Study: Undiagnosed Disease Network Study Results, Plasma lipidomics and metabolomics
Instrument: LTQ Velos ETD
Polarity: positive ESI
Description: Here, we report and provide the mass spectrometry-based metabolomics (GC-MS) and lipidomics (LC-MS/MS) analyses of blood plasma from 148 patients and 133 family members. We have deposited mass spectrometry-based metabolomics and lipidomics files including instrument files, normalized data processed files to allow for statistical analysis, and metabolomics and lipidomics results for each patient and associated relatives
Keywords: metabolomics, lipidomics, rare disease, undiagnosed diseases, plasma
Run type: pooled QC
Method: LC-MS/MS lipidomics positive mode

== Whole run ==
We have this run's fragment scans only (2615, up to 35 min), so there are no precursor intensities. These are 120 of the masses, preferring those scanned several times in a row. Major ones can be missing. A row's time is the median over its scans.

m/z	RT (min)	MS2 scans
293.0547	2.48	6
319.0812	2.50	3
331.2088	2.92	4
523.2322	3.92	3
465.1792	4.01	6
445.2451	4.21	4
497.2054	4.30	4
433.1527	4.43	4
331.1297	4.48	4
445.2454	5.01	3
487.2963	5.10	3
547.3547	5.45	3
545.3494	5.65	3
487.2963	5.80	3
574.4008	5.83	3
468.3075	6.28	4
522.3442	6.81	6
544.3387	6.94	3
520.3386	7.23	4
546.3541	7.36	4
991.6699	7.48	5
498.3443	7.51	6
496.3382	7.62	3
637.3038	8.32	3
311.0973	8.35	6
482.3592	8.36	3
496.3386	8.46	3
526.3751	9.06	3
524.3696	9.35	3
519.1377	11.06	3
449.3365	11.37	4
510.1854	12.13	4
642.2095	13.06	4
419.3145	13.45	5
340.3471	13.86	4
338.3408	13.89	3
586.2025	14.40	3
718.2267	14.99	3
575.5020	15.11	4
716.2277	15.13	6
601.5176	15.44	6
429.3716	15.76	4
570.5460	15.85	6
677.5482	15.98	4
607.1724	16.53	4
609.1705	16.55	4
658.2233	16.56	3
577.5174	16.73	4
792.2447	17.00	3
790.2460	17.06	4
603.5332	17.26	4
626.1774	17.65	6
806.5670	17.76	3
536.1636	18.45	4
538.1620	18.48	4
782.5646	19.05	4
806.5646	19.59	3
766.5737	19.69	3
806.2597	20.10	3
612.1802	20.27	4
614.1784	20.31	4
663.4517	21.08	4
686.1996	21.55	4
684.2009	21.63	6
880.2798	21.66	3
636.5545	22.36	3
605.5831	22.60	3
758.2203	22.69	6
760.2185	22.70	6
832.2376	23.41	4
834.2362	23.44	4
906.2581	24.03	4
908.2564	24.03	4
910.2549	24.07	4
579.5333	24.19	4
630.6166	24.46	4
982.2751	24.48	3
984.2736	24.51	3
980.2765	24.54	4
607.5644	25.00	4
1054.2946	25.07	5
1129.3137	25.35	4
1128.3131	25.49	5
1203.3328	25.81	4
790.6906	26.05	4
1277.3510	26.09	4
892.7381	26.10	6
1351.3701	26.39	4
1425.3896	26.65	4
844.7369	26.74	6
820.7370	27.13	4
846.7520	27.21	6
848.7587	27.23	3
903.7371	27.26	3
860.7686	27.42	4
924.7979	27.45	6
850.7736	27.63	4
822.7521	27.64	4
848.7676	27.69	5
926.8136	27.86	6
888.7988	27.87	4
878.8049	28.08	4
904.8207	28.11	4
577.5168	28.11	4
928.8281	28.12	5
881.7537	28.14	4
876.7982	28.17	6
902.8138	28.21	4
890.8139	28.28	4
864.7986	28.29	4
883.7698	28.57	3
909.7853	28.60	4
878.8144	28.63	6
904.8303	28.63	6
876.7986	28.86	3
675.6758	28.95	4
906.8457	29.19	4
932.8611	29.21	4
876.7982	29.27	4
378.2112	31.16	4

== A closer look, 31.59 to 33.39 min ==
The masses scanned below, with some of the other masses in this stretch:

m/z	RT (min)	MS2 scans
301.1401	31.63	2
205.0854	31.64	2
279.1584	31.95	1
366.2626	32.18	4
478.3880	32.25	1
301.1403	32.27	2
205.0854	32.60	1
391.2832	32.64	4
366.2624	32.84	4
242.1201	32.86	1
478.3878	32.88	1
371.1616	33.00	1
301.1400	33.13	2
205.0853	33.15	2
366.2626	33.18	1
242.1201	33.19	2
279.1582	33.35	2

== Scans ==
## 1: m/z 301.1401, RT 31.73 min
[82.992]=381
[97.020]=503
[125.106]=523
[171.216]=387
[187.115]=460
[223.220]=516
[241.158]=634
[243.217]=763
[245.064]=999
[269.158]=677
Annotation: Best ion formula, uncertain: C16H22NaO4+. This scan alone may not settle the call.

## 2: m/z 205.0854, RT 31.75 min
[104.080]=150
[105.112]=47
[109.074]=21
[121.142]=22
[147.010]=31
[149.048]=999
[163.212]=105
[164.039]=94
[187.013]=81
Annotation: Best ion formula, uncertain: C12H13O3+. This scan alone may not settle the call. Much of the strong signal is not assigned to this ion.

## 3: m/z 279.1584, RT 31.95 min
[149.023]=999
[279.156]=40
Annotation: C16H23O4+; most likely C16H22O4 as [M+H]+. No structure assigned. Estimated probability 0.77. Class: Benzene and substituted derivatives.
Peak assignments:
  279.156 C16H23O4+ precursor
  149.023 C8H5O3+ (C8H18O lost)
Ranked candidates for C16H22O4 [M+H]+:
  Dibutyl phthalate, CCCCOC(=O)c1ccccc1C(=O)OCCCC 0.27
  Diisobutyl phthalate, CC(C)COC(=O)c1ccccc1C(=O)OCC(C)C 0.07
  Octyl hydrogen phthalate, CCCCCCCCOC(=O)c1ccccc1C(=O)O 0.07
  something else 0.59

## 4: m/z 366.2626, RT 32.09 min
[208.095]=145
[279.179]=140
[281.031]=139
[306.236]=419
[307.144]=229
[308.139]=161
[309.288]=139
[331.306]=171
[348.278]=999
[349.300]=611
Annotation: Best ion formula, uncertain: C21H36NO4+. This scan alone may not settle the call. Much of the strong signal is not assigned to this ion.

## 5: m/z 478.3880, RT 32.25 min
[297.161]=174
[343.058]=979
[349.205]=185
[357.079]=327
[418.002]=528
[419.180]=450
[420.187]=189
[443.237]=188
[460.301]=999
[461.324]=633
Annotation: Best ion formula, uncertain: C29H52NO4+. Much of the strong signal is not assigned to this ion.

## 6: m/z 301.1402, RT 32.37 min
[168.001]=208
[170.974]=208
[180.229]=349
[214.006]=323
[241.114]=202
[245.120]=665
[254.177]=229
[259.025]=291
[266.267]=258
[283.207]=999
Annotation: Best ion formula, uncertain: C16H22NaO4+. This scan alone may not settle the call.

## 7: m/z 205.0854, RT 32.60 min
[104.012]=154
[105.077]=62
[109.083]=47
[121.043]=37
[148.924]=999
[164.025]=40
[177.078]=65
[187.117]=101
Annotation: Best ion formula, uncertain: C12H13O3+. This scan alone may not settle the call. Much of the strong signal is not assigned to this ion.

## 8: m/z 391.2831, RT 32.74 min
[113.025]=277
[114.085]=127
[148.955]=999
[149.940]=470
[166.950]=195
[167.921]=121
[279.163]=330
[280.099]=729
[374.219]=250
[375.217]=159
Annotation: Best ion formula, uncertain: C24H39O4+. Much of the strong signal is not assigned to this ion.

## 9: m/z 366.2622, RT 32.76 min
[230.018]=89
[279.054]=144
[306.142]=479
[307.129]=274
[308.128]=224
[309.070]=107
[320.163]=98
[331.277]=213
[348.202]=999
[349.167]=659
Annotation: Best ion formula, uncertain: C21H36NO4+. This scan alone may not settle the call. Much of the strong signal is not assigned to this ion.

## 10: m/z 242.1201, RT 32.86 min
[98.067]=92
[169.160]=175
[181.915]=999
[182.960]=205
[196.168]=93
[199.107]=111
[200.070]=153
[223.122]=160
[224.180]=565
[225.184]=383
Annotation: Best ion formula, uncertain: C12H20NO2S+. This scan alone may not settle the call. Much of the strong signal is not assigned to this ion.

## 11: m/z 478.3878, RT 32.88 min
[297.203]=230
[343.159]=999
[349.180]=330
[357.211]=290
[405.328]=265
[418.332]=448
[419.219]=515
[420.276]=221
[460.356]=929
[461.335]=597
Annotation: Best ion formula, uncertain: C29H52NO4+. Much of the strong signal is not assigned to this ion.

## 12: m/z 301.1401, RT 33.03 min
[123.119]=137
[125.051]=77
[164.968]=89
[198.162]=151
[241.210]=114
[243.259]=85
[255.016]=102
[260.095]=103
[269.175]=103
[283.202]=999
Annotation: Best ion formula, uncertain: C16H22NaO4+. This scan alone may not settle the call.

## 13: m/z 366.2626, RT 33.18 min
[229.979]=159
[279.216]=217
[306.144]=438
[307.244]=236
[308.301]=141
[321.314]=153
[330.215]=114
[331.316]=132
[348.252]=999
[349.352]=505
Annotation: Best ion formula, uncertain: C21H36NO4+. Much of the strong signal is not assigned to this ion.

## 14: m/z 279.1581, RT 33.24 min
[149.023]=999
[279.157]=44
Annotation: C16H23O4+; most likely C16H22O4 as [M+H]+. No structure assigned. Estimated probability 0.81. Class: Benzene and substituted derivatives.
Peak assignments:
  279.157 C16H23O4+ precursor
  149.023 C8H5O3+ (C8H18O lost)
Ranked candidates for C16H22O4 [M+H]+:
  Octyl hydrogen phthalate, CCCCCCCCOC(=O)c1ccccc1C(=O)O 0.26
  Dibutyl phthalate, CCCCOC(=O)c1ccccc1C(=O)OCCCC 0.07
  Diisobutyl phthalate, CC(C)COC(=O)c1ccccc1C(=O)OCC(C)C 0.07
  something else 0.60

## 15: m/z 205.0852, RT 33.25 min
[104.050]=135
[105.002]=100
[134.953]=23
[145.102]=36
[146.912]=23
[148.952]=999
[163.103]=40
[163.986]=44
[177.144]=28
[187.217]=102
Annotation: The ion is C12H13O3+. This scan alone may not settle the call. Much of the strong signal is not assigned to this ion.

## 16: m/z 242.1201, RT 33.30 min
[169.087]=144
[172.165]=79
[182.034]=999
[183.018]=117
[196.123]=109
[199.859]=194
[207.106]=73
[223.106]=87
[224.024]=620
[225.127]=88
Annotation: Best ion formula, uncertain: C12H20NO2S+. This scan alone may not settle the call. Much of the strong signal is not assigned to this ion.

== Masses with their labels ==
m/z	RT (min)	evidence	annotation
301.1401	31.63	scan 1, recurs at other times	tentatively C16H22NaO4+ (perhaps background, or a peak's tail)
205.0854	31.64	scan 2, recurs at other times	tentatively C12H13O3+ (the spectrum may be mixed) (perhaps background, or a peak's tail)
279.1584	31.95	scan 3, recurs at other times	probably C16H22O4 [M+H]+ (perhaps background, or a peak's tail)
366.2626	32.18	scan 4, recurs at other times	tentatively C21H36NO4+ (the spectrum may be mixed) (perhaps background, or a peak's tail)
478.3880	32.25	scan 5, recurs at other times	tentatively C29H52NO4+ (the spectrum may be mixed) (perhaps background, or a peak's tail)
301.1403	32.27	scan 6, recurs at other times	tentatively C16H22NaO4+ (perhaps background, or a peak's tail)
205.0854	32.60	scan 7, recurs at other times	tentatively C12H13O3+ (the spectrum may be mixed) (perhaps background, or a peak's tail)
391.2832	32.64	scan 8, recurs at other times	tentatively C24H39O4+ (the spectrum may be mixed) (perhaps background, or a peak's tail)
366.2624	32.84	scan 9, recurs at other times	tentatively C21H36NO4+ (the spectrum may be mixed) (perhaps background, or a peak's tail)
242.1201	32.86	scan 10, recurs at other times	tentatively C12H20NO2S+ (the spectrum may be mixed) (perhaps background, or a peak's tail)
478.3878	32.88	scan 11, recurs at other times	tentatively C29H52NO4+ (the spectrum may be mixed) (perhaps background, or a peak's tail)
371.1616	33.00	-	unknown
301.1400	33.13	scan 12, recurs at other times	tentatively C16H22NaO4+ (perhaps background, or a peak's tail)
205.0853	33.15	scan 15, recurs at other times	probably C12H13O3+ (the spectrum may be mixed) (perhaps background, or a peak's tail)
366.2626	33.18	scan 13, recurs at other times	tentatively C21H36NO4+ (the spectrum may be mixed) (perhaps background, or a peak's tail)
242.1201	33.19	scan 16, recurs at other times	tentatively C12H20NO2S+ (the spectrum may be mixed) (perhaps background, or a peak's tail)
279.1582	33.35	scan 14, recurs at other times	probably C16H22O4 [M+H]+ (perhaps background, or a peak's tail)